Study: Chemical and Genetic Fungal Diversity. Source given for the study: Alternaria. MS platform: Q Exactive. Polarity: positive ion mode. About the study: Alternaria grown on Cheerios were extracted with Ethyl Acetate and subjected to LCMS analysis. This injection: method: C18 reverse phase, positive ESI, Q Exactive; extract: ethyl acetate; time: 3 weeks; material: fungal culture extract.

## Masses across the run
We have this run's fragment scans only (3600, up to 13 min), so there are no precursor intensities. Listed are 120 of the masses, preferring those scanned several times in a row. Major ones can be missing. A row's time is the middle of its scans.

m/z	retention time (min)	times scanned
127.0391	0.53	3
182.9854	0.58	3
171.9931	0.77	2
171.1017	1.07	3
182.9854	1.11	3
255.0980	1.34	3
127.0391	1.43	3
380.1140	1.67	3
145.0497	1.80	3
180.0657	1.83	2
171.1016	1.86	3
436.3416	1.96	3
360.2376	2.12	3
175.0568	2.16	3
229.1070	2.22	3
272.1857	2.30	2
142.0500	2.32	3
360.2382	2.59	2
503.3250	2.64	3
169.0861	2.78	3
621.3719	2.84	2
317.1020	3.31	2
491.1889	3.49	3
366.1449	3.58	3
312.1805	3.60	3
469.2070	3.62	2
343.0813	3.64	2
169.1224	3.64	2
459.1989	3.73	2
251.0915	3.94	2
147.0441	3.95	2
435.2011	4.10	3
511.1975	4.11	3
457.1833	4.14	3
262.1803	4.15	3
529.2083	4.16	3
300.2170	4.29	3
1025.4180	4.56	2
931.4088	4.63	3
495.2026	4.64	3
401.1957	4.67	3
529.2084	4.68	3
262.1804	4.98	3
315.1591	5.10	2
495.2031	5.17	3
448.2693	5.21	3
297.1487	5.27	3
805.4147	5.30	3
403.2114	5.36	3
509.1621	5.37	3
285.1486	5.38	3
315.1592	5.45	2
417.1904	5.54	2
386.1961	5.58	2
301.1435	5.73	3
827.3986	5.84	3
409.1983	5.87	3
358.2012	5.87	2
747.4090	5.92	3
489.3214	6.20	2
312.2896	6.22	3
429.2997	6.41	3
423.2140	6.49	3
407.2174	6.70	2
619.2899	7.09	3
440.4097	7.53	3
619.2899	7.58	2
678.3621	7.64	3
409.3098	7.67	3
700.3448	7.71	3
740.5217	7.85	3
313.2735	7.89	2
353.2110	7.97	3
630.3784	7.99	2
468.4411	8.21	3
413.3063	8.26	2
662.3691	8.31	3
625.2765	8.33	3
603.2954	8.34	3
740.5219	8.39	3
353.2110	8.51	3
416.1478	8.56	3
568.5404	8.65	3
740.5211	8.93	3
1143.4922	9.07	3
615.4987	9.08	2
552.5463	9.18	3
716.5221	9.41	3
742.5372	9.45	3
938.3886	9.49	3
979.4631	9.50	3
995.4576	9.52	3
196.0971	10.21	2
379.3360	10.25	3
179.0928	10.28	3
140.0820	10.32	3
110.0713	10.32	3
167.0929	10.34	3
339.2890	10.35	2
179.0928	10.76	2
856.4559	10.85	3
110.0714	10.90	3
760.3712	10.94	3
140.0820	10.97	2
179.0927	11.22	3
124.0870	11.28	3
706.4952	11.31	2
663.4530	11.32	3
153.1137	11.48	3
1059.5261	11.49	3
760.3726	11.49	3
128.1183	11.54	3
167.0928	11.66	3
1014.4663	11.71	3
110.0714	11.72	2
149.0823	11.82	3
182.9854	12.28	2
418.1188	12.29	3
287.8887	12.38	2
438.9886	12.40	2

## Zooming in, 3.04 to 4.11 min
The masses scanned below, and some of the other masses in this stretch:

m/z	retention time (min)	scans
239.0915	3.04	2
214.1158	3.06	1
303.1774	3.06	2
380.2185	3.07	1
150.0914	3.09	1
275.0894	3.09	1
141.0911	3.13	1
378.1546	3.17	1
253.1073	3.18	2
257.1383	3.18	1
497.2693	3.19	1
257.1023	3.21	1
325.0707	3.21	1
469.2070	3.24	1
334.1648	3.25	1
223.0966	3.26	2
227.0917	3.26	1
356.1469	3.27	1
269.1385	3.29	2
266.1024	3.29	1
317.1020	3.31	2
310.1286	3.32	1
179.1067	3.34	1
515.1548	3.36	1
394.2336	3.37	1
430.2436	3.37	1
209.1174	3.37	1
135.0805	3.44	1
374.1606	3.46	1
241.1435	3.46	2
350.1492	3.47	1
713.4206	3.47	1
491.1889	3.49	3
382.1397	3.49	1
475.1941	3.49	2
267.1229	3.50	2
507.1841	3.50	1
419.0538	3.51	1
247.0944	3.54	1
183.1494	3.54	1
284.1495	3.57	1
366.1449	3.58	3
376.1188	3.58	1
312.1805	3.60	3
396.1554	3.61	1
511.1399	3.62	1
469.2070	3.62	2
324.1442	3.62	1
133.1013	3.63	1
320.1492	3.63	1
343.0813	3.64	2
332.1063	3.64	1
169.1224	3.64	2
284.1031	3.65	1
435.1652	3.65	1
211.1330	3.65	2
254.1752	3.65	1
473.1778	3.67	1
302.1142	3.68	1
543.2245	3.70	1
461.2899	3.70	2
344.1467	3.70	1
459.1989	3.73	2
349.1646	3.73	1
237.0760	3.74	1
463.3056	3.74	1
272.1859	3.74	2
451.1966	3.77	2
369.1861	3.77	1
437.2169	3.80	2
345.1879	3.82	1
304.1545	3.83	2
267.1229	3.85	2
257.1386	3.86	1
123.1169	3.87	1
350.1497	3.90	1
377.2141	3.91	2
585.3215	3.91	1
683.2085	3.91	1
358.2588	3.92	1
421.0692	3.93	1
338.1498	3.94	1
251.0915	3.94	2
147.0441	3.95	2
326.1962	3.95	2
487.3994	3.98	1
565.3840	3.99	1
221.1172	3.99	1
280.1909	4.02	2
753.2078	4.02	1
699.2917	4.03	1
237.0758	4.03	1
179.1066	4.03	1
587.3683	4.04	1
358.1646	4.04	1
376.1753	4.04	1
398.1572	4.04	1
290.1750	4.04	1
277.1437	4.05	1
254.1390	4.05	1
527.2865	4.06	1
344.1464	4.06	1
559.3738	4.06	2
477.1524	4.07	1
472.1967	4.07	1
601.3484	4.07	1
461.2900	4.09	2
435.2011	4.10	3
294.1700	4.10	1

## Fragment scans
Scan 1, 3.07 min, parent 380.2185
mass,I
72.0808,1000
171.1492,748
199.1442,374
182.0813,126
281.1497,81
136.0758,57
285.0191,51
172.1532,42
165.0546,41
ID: Likely Val-Val-Tyr, CC(C)C(N)C(=O)NC(C(=O)NC(Cc1ccc(O)cc1)C(=O)O)C(C)C or a close isomer (C19H29N3O5, [M+H]+).
Annotated peaks:
72.0808 = C4H10N+
136.0758 = C8H10NO+
165.0546 = C9H9O3+
171.1492 = C9H19N2O+
182.0813 = C9H12NO3+
199.1442 = C10H19N2O2+
281.1497 = C14H21N2O4+

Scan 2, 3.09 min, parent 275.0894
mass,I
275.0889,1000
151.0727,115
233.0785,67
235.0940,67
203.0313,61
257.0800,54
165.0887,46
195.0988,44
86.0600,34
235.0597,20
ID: Likely formula C13H16O5 ([M+Na]+, ion C13H16NaO5+).
Annotated peaks:
151.0727 = C7H12NaO2+
203.0313 = C9H8NaO4+
233.0785 = C11H14NaO4+
275.0889 = C13H16NaO5+ (precursor)

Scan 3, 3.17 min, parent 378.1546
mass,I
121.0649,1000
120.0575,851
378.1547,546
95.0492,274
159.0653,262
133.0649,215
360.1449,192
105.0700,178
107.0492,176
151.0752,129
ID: Tentative composition C19H24NO7+.
Annotated peaks:
95.0492 = C6H7O+
105.0700 = C8H9+
107.0492 = C7H7O+
120.0575 = C8H8O+•
121.0649 = C8H9O+
133.0649 = C9H9O+
151.0752 = C9H11O2+
159.0653 = C7H11O4+
360.1449 = C19H22NO6+
378.1547 = C19H24NO7+ (precursor)

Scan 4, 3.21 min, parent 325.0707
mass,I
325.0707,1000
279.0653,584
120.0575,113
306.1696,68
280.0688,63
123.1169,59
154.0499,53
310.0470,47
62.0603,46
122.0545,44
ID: Likely formula C18H12O6 ([M+H]+, ion C18H13O6+).
Annotated peaks:
120.0575 = C8H8O+•
279.0653 = C17H11O4+
325.0707 = C18H13O6+ (precursor)

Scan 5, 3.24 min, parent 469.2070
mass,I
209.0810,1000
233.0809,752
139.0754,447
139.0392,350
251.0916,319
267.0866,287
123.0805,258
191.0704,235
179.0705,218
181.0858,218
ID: Ion formula C23H33O10+; adduct and structure open.
Annotated peaks:
123.0805 = C8H11O+
139.0392 = C7H7O3+
139.0754 = C8H11O2+
179.0705 = C10H11O3+
181.0858 = C10H13O3+
191.0704 = C11H11O3+
209.0810 = C11H13O4+
233.0809 = C13H13O4+
251.0916 = C13H15O5+
267.0866 = C13H15O6+

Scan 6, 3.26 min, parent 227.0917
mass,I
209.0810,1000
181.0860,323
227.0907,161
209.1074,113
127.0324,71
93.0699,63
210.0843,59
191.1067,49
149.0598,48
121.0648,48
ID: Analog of 1-acetyl-2,4-dimethoxybenzene (COc1ccc(C(C)=O)c(OC)c1); mass difference +46.0055, +CH2O2. 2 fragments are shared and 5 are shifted. Likely C11H14O5, observed as [M+H]+. The scaffold is a hypothesis.
Annotated peaks:
121.0648 = C8H9O+
149.0598 = C9H9O2+
181.0860 = C10H13O3+
209.0810 = C11H13O4+
227.0907 = C11H15O5+ (precursor)

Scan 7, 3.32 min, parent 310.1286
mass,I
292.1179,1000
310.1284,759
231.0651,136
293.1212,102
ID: Likely formula C15H19NO6 ([M+H]+, ion C15H20NO6+).
Annotated peaks:
231.0651 = C13H11O4+
292.1179 = C15H18NO5+
310.1284 = C15H20NO6+ (precursor)

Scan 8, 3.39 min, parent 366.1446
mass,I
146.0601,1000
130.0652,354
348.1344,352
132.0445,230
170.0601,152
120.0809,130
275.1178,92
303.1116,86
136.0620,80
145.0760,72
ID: Likely formula C20H19N3O4 ([M+H]+, ion C20H20N3O4+).
Structure candidates for C20H19N3O4 [M+H]+, most likely first:
Raistrickindole A, O=C1C(Cc2ccccc2)N=C(O)C2CC3(O)c4ccccc4NC3ON12 0.05
O=C1NC(Cc2ccc(O)cc2)C(=O)N2C1CC1(O)c3ccccc3NC21 0.04
2R, 3R-dioxeto-Cyclo-(L-Trp-Phe), O=C1NC(CC23OOC2Nc2ccccc23)C(=O)NC1Cc1ccccc1 0.03
not listed 0.88
Annotated peaks:
120.0809 = C8H10N+
130.0652 = C9H8N+
132.0445 = C8H6NO+
145.0760 = C9H9N2+
146.0601 = C9H8NO+
170.0601 = C11H8NO+
275.1178 = C18H15N2O+
348.1344 = C20H18N3O3+

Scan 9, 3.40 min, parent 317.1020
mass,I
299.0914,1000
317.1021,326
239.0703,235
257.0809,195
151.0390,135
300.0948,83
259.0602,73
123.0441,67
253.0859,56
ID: Likely formula C17H16O6 ([M+H]+, ion C17H17O6+).
Structure candidates for C17H16O6 [M+H]+, most likely first:
COc1cc(O)c2c(O)c3c(cc2c1)CC(CC(C)=O)OC3=O 0.13
CC1(O)CC(=O)c2c(Cc3cc(O)cc(O)c3)cc(O)cc2O1 0.03
not listed 0.84
Annotated peaks:
123.0441 = C7H7O2+
151.0390 = C8H7O3+
239.0703 = C15H11O3+
253.0859 = C16H13O3+
257.0809 = C15H13O4+
259.0602 = C14H11O5+
299.0914 = C17H15O5+
317.1021 = C17H17O6+ (precursor)

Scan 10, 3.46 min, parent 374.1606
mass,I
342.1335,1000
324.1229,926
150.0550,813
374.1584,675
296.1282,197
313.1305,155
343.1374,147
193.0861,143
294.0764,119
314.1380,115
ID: Likely formula C20H23NO6 ([M+H]+, ion C20H24NO6+).
Annotated peaks:
150.0550 = C8H8NO2+
193.0861 = C11H13O3+
294.0764 = C17H12NO4+
296.1282 = C18H18NO3+
313.1305 = C18H19NO4+•
314.1380 = C18H20NO4+
324.1229 = C19H18NO4+
342.1335 = C19H20NO5+
374.1584 = C20H24NO6+ (precursor)

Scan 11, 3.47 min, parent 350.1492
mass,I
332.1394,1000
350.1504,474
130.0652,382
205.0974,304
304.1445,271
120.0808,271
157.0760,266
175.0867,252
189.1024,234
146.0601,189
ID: [M+H]+ of C20H19N3O3; a weak lead is O=C1NC(Cc2ccccc2)C(=O)N2C1CC1(O)c3ccccc3NC21 or something close to it.
Structure candidates for C20H19N3O3 [M+H]+, most likely first:
O=C1NC(Cc2ccccc2)C(=O)N2C1CC1(O)c3ccccc3NC21 0.31
O=C1NC(Cc2cn(O)c3ccccc23)C(=O)NC1Cc1ccccc1 0.06
not listed 0.63
Annotated peaks:
120.0808 = C8H10N+
130.0652 = C9H8N+
146.0601 = C9H8NO+
157.0760 = C10H9N2+
175.0867 = C10H11N2O+
189.1024 = C11H13N2O+
205.0974 = C11H13N2O2+
304.1445 = C19H18N3O+
332.1394 = C20H18N3O2+
350.1504 = C20H20N3O3+ (precursor)

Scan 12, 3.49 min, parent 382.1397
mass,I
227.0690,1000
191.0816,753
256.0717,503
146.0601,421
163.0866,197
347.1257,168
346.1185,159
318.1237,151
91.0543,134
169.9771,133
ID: Likely formula C20H19N3O5 ([M+H]+, ion C20H20N3O5+).
Annotated peaks:
91.0543 = C7H7+
146.0601 = C9H8NO+
163.0866 = C9H11N2O+
191.0816 = C10H11N2O2+
227.0690 = C12H9N3O2+•
256.0717 = C13H10N3O3+
318.1237 = C19H16N3O2+
346.1185 = C20H16N3O3+
347.1257 = C20H17N3O3+•

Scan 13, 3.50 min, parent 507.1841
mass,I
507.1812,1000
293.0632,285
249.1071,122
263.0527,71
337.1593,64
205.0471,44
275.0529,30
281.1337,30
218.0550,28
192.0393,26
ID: Precursor ion composition C20H22F3N10O3+; no structure assigned.

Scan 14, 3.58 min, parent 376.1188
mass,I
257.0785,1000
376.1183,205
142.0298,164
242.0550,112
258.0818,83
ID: Ranked ion formulas (unconfirmed): C17H23NNaO5S+ 0.12.

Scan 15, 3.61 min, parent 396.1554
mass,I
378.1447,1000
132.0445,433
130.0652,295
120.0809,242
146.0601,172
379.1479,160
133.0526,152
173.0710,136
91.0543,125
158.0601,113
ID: Likely formula C21H21N3O5 ([M+H]+, ion C21H22N3O5+).
Annotated peaks:
91.0543 = C7H7+
120.0809 = C8H10N+
130.0652 = C9H8N+
132.0445 = C8H6NO+
133.0526 = C8H7NO+•
146.0601 = C9H8NO+
158.0601 = C10H8NO+
173.0710 = C10H9N2O+
378.1447 = C21H20N3O4+

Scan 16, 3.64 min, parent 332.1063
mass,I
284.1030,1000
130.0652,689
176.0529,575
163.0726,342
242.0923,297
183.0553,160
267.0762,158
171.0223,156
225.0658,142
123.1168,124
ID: Likely formula C16H17N3O3S ([M+H]+, ion C16H18N3O3S+).
Structure candidates for C16H17N3O3S [M+H]+, most likely first:
CSC1(Cc2c[nH]c3ccccc23)NC(=O)C(C(C)=O)NC1=O (in silico) 0.11
CSC1(CO)C(=O)NC(=Cc2c[nH]c3ccccc23)C(=O)N1C 0.05
not listed 0.84
Annotated peaks:
130.0652 = C9H8N+
176.0529 = C10H10NS+
183.0553 = C11H7N2O+
225.0658 = C13H9N2O2+
242.0923 = C13H12N3O2+
267.0762 = C15H11N2O3+
284.1030 = C15H14N3O3+

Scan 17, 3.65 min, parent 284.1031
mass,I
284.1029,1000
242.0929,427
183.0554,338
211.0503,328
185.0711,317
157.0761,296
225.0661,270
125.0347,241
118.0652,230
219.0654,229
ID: Ion formula C15H14N3O3+; adduct and structure open.
Annotated peaks:
118.0652 = C8H8N+
125.0347 = C5H5N2O2+
157.0761 = C10H9N2+
183.0554 = C11H7N2O+
185.0711 = C11H9N2O+
211.0503 = C12H7N2O2+
225.0661 = C13H9N2O2+
242.0929 = C13H12N3O2+
284.1029 = C15H14N3O3+ (precursor)

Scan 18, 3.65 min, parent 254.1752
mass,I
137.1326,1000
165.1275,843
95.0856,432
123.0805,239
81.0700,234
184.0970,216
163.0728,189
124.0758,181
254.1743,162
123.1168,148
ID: Ion formula C14H24NO3+; adduct and structure open.
Annotated peaks:
81.0700 = C6H9+
95.0856 = C7H11+
123.0805 = C8H11O+
123.1168 = C9H15+
124.0758 = C7H10NO+
137.1326 = C10H17+
165.1275 = C11H17O+
184.0970 = C9H14NO3+
254.1743 = C14H24NO3+ (precursor)

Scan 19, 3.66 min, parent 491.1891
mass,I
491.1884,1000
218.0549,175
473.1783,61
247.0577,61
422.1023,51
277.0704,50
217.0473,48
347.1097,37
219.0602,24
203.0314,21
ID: Likely formula C23H32O10 ([M+Na]+, ion C23H32NaO10+).
Structure candidates for C23H32O10 [M+Na]+, most likely first:
COc1cc(=O)oc(C=CC(O)C(O)C2OC2C2(C)OC3(C)C(C)OC(C)(C3O)C2O)c1C (in silico) 0.11
not listed 0.89
Annotated peaks:
203.0314 = C9H8NaO4+
217.0473 = C10H10NaO4+
218.0549 = C10H11NaO4+•
247.0577 = C11H12NaO5+
277.0704 = C14H13O6+
347.1097 = C16H20NaO7+
473.1783 = C23H30NaO9+
491.1884 = C23H32NaO10+ (precursor)

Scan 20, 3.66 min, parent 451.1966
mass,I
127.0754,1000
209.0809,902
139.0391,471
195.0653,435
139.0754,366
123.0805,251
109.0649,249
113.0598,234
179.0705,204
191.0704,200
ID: Likely formula C23H30O9 ([M+H]+, ion C23H31O9+).
Annotated peaks:
109.0649 = C7H9O+
113.0598 = C6H9O2+
123.0805 = C8H11O+
127.0754 = C7H11O2+
139.0391 = C7H7O3+
139.0754 = C8H11O2+
179.0705 = C10H11O3+
191.0704 = C11H11O3+
195.0653 = C10H11O4+
209.0809 = C11H13O4+

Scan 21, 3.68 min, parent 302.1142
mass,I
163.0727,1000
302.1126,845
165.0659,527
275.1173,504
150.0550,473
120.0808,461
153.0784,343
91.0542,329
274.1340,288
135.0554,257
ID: Likely formula C15H15N3O4 ([M+H]+, ion C15H16N3O4+). A better scan would help confirm this.
Annotated peaks:
91.0542 = C7H7+
120.0808 = C8H10N+
135.0554 = C7H7N2O+
150.0550 = C8H8NO2+
153.0784 = C8H11NO2+•
165.0659 = C8H9N2O2+
302.1126 = C15H16N3O4+ (precursor)

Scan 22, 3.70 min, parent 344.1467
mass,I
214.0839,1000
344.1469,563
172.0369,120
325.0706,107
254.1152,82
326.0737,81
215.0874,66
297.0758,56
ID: Ranked ion formulas (unconfirmed): C12H27NO8P+ 0.20.

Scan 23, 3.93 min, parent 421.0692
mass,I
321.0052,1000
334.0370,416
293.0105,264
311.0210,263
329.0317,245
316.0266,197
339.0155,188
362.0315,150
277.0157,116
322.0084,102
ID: No confident match or formula.

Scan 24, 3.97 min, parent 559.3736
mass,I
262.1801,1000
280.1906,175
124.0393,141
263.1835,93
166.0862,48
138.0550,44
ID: Ion formula C32H51N2O6+; adduct and structure open.
Annotated peaks:
124.0393 = C6H6NO2+
138.0550 = C7H8NO2+
166.0862 = C9H12NO2+
262.1801 = C16H24NO2+
280.1906 = C16H26NO3+

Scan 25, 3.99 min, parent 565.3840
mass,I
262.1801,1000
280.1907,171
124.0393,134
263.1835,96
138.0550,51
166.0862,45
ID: Small ions: 138.0550 C7H8NO2+, 124.0393 C6H6NO2+.

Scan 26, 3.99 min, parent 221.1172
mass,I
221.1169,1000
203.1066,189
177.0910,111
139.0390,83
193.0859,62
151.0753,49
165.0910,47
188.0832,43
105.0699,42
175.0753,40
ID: Ion formula C13H17O3+; adduct and structure open.
Annotated peaks:
105.0699 = C8H9+
139.0390 = C7H7O3+
151.0753 = C9H11O2+
165.0910 = C10H13O2+
175.0753 = C11H11O2+
177.0910 = C11H13O2+
188.0832 = C12H12O2+•
193.0859 = C11H13O3+
203.1066 = C13H15O2+
221.1169 = C13H17O3+ (precursor)

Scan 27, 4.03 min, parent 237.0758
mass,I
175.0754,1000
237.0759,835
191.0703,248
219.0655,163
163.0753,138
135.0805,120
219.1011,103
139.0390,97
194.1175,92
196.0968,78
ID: Likely formula C12H12O5 ([M+H]+, ion C12H13O5+).
Structure candidates for C12H12O5 [M+H]+, most likely first:
Herbarin A, COc1cc(=O)oc(C=CC=CC(=O)O)c1C 0.23
not listed 0.77
Annotated peaks:
135.0805 = C9H11O+
139.0390 = C7H7O3+
163.0753 = C10H11O2+
175.0754 = C11H11O2+
191.0703 = C11H11O3+
219.0655 = C12H11O4+
237.0759 = C12H13O5+ (precursor)

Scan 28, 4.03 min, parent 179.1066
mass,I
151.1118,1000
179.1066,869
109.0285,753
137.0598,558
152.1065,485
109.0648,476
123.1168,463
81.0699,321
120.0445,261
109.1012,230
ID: Ion formula C11H15O2+; adduct and structure open.
Annotated peaks:
81.0699 = C6H9+
109.0285 = C6H5O2+
109.0648 = C7H9O+
109.1012 = C8H13+
123.1168 = C9H15+
137.0598 = C8H9O2+
151.1118 = C10H15O+
179.1066 = C11H15O2+ (precursor)

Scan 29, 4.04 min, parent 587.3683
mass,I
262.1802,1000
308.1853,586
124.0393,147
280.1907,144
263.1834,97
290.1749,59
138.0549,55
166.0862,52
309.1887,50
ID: Small ions: 138.0549 C7H8NO2+, 124.0393 C6H6NO2+.

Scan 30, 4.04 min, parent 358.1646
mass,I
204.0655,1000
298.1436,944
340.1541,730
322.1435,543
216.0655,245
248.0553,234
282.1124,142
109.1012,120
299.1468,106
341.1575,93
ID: Ion formula C20H24NO5+; adduct and structure open.
Annotated peaks:
109.1012 = C8H13+
204.0655 = C11H10NO3+
216.0655 = C12H10NO3+
248.0553 = C12H10NO5+
282.1124 = C17H16NO3+
298.1436 = C18H20NO3+
322.1435 = C20H20NO3+
340.1541 = C20H22NO4+

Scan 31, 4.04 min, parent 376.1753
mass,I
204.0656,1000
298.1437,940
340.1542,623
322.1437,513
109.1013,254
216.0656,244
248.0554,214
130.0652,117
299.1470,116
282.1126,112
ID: Likely formula C20H25NO6 ([M+H]+, ion C20H26NO6+).
Annotated peaks:
109.1013 = C8H13+
130.0652 = C9H8N+
204.0656 = C11H10NO3+
216.0656 = C12H10NO3+
248.0554 = C12H10NO5+
282.1126 = C17H16NO3+
298.1437 = C18H20NO3+
322.1437 = C20H20NO3+
340.1542 = C20H22NO4+

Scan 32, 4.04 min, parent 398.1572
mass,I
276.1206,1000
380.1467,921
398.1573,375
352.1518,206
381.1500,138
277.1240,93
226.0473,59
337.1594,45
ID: Comes out with scan 31, and the two masses fit one molecule, C20H25NO6, as [M+H]+ there and [M+Na]+ here. That would make the ion C20H25NNaO6+.
Annotated peaks:
226.0473 = C11H9NNaO3+
276.1206 = C13H19NNaO4+
352.1518 = C19H23NNaO4+
380.1467 = C20H23NNaO5+
398.1573 = C20H25NNaO6+ (precursor)

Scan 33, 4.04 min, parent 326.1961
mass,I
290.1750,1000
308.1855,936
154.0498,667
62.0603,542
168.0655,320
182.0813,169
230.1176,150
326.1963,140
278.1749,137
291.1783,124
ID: Ion formula C17H28NO5+; adduct and structure open.
Annotated peaks:
62.0603 = C2H8NO+
154.0498 = C7H8NO3+
168.0655 = C8H10NO3+
182.0813 = C9H12NO3+
230.1176 = C14H16NO2+
278.1749 = C16H24NO3+
290.1750 = C17H24NO3+
308.1855 = C17H26NO4+
326.1963 = C17H28NO5+ (precursor)

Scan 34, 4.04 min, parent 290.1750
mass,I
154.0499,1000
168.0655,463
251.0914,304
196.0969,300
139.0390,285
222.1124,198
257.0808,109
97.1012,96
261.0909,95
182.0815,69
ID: Tentative composition C17H24NO3+.
Annotated peaks:
97.1012 = C7H13+
139.0390 = C7H7O3+
154.0499 = C7H8NO3+
168.0655 = C8H10NO3+
182.0815 = C9H12NO3+
196.0969 = C10H14NO3+
222.1124 = C12H16NO3+

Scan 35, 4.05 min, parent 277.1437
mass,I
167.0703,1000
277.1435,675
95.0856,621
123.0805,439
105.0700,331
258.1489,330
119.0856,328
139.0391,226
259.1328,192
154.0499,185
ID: Ion formula C16H21O4+; adduct and structure open.
Annotated peaks:
95.0856 = C7H11+
105.0700 = C8H9+
119.0856 = C9H11+
123.0805 = C8H11O+
139.0391 = C7H7O3+
167.0703 = C9H11O3+
259.1328 = C16H19O3+
277.1435 = C16H21O4+ (precursor)

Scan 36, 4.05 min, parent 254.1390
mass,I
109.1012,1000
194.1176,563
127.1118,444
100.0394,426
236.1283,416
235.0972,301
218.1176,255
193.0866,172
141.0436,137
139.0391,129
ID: Likely formula C13H19NO4 ([M+H]+, ion C13H20NO4+).
Annotated peaks:
100.0394 = C4H6NO2+
109.1012 = C8H13+
127.1118 = C8H15O+
139.0391 = C7H7O3+
193.0866 = C11H13O3+
194.1176 = C11H16NO2+
218.1176 = C13H16NO2+
236.1283 = C13H18NO3+

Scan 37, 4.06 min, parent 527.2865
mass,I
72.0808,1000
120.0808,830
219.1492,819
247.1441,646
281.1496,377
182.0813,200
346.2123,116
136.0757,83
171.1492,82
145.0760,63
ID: [M+H]+ of C28H38N4O6; a weak lead is Bilaid B, CC(C)C(NC(=O)C(N)Cc1ccccc1)C(=O)NC(C(=O)NC(Cc1ccc(O)cc1)C(=O)O)C(C)C or something close to it.
Annotated peaks:
72.0808 = C4H10N+
120.0808 = C8H10N+
136.0757 = C8H10NO+
145.0760 = C9H9N2+
171.1492 = C9H19N2O+
182.0813 = C9H12NO3+
219.1492 = C13H19N2O+
247.1441 = C14H19N2O2+
281.1496 = C14H21N2O4+
346.2123 = C19H28N3O3+

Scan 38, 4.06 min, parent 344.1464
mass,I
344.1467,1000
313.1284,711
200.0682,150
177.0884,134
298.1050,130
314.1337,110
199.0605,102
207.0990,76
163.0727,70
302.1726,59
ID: Tentative composition C17H23NNaO5+.
Annotated peaks:
163.0727 = C8H12NaO2+
177.0884 = C9H14NaO2+
199.0605 = C9H11O5+
200.0682 = C10H11NNaO2+
207.0990 = C10H16NaO3+
298.1050 = C15H17NNaO4+
313.1284 = C16H20NNaO4+•
344.1467 = C17H23NNaO5+ (precursor)

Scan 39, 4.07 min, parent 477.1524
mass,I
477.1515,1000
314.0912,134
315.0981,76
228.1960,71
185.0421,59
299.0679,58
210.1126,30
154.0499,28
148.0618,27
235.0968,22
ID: Likely formula C25H26O8 ([M+Na]+, ion C25H26NaO8+).
Structure candidates for C25H26O8 [M+Na]+, most likely first:
COc1cc(-c2ccccc2)c(OC2OC(CO)C(O)C(O)C2O)c(O)c1-c1ccccc1 0.14
Methyl-terfestatin A, COc1c(OC2OC(CO)C(O)C(O)C2O)c(-c2ccccc2)cc(O)c1-c1ccccc1 0.11
COc1cc(-c2ccccc2)c(O)c(OC2OC(CO)C(O)C(O)C2O)c1-c1ccccc1 0.09
Cc1ccc(-c2c(O)cc(-c3ccccc3)c(OC3OC(CO)C(O)C(O)C3O)c2O)cc1 0.08
not listed 0.58
Annotated peaks:
185.0421 = C6H10NaO5+
235.0968 = C13H15O4+
299.0679 = C18H12NaO3+
314.0912 = C19H15NaO3+•
315.0981 = C19H16NaO3+
477.1515 = C25H26NaO8+ (precursor)

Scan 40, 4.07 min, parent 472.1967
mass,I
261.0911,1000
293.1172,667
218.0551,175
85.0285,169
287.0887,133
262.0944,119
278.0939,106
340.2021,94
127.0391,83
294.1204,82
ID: Appears at about the same time as scan 39, and the two masses fit one molecule, C25H26O8, as [M+Na]+ there and [M+NH4]+ here. That would make the ion C25H30NO8+.
Structure candidates for C25H26O8 [M+NH4]+, most likely first:
Methyl-terfestatin A, COc1c(OC2OC(CO)C(O)C(O)C2O)c(-c2ccccc2)cc(O)c1-c1ccccc1 0.10
COc1c(-c2ccccc2)cc(OC2OC(CO)C(O)C(O)C2O)c(-c2ccccc2)c1O (in silico) 0.03
not listed 0.87
Annotated peaks:
85.0285 = C4H5O2+
127.0391 = C6H7O3+
261.0911 = C18H13O2+
278.0939 = C18H14O3+•
293.1172 = C19H17O3+

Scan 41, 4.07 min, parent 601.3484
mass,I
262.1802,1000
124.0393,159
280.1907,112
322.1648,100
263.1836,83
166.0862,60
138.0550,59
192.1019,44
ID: Ranked ion formulas (unconfirmed): C33H49N2O8+ 0.49. Small ions: 138.0550 C7H8NO2+, 124.0393 C6H6NO2+.

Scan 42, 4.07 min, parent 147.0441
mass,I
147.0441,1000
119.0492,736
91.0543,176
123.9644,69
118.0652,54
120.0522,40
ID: Ion formula C9H7O2+; adduct and structure open.
Annotated peaks:
91.0543 = C7H7+
119.0492 = C8H7O+
147.0441 = C9H7O2+ (precursor)

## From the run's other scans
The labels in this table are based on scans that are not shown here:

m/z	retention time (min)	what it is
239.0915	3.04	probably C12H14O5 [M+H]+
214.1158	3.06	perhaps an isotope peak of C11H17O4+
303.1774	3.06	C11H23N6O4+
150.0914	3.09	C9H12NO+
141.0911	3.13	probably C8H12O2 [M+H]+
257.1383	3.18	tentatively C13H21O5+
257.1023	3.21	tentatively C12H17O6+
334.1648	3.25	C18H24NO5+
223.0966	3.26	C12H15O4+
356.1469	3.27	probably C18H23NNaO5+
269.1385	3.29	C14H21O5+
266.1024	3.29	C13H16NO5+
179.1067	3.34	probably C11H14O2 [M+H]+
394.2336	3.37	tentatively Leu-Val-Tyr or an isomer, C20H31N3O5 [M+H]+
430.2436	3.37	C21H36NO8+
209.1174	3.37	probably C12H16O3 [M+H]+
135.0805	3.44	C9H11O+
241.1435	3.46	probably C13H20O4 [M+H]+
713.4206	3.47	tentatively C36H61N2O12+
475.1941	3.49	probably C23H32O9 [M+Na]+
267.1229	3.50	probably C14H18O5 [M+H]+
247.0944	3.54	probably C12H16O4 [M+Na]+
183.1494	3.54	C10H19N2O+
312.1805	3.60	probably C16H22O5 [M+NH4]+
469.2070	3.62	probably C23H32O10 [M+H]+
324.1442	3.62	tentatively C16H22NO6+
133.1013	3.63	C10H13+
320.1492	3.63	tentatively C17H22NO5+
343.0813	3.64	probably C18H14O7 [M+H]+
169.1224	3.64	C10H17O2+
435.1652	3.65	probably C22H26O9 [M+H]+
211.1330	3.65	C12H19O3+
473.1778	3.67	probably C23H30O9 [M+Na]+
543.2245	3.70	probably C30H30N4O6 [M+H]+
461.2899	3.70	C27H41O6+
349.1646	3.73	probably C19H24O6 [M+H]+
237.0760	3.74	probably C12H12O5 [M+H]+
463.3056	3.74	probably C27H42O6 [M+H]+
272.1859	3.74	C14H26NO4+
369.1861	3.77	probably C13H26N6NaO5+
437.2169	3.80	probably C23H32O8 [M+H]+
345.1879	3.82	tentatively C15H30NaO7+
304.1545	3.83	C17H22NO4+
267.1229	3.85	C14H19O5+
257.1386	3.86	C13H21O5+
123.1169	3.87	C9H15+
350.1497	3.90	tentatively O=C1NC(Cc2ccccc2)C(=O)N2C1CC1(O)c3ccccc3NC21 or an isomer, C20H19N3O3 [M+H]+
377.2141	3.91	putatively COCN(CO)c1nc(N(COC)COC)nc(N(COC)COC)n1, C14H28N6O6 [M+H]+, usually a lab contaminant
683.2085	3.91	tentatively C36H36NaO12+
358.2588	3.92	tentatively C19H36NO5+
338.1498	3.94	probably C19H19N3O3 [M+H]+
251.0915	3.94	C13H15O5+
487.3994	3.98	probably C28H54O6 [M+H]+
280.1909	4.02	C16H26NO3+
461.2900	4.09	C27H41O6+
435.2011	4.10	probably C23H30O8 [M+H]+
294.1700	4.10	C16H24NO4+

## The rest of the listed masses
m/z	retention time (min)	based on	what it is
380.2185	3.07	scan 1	likely Val-Val-Tyr or an isomer, C19H29N3O5 [M+H]+
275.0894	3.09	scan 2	probably C13H16O5 [M+Na]+
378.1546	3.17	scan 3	tentatively C19H24NO7+
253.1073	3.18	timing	probably [M+H]+ of the molecule that gives 275.0894 (C13H16O5)
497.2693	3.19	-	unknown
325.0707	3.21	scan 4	probably C18H12O6 [M+H]+
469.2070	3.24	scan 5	C23H33O10+
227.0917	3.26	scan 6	probably C11H14O5 [M+H]+
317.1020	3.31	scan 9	probably C17H16O6 [M+H]+
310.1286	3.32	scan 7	probably C15H19NO6 [M+H]+
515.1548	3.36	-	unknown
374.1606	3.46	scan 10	probably C20H23NO6 [M+H]+
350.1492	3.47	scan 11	tentatively O=C1NC(Cc2ccccc2)C(=O)N2C1CC1(O)c3ccccc3NC21 or an isomer, C20H19N3O3 [M+H]+
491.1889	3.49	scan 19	probably C23H32O10 [M+Na]+
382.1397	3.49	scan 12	probably C20H19N3O5 [M+H]+
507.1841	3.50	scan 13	C20H22F3N10O3+
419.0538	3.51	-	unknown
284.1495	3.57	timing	probably [M+NH4]+ of the molecule that gives 267.1229 (C14H18O5)
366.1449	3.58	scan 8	probably C20H19N3O4 [M+H]+
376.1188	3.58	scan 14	unknown
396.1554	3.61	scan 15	probably C21H21N3O5 [M+H]+
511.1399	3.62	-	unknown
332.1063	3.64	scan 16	probably C16H17N3O3S [M+H]+
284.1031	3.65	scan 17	C15H14N3O3+
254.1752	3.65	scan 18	C14H24NO3+
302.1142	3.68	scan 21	probably C15H15N3O4 [M+H]+
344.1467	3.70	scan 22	unknown
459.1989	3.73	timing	probably [M+Na]+ of the molecule that gives 437.2169 (C23H32O8)
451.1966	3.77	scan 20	probably C23H30O9 [M+H]+
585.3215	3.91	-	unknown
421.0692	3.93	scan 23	unknown
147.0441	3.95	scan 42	C9H7O2+
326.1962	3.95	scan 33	C17H28NO5+
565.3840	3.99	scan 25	unknown
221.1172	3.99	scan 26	C13H17O3+
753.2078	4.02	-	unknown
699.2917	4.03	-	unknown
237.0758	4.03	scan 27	probably C12H12O5 [M+H]+
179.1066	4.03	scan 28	C11H15O2+
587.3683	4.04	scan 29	unknown
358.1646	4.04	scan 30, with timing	probably [M+H-H2O]+ of the molecule that gives 376.1753 (C20H25NO6)
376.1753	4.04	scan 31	probably C20H25NO6 [M+H]+
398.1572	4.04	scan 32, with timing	probably [M+Na]+ of the molecule that gives 376.1753 (C20H25NO6)
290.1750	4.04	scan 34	tentatively C17H24NO3+
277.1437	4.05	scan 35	C16H21O4+
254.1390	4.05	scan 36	probably C13H19NO4 [M+H]+
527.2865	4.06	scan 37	tentatively Bilaid B or an isomer, C28H38N4O6 [M+H]+
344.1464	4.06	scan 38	tentatively C17H23NNaO5+
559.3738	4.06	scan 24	C32H51N2O6+
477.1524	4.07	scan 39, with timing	probably [M+Na]+ of the molecule that gives 472.1967 (C25H26O8)
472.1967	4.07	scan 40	probably C25H26O8 [M+NH4]+
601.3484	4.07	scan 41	unknown

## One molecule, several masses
- At 3.09 min, 2 masses probably come from one molecule, C13H16O5: 275.0894 [M+Na]+ and 253.1073 [M+H]+.
- At 3.50 min, 2 masses probably come from one molecule, C14H18O5: 267.1229 [M+H]+ and 284.1495 [M+NH4]+.
- At 3.80 min, 2 masses probably come from one molecule, C23H32O8: 437.2169 [M+H]+ and 459.1989 [M+Na]+.
- At 4.04 min, 3 masses probably come from one molecule, C20H25NO6: 376.1753 [M+H]+, 398.1572 [M+Na]+ and 358.1646 [M+H-H2O]+.
- At 4.07 min, 2 masses probably come from one molecule, C25H26O8: 472.1967 [M+NH4]+ and 477.1524 [M+Na]+.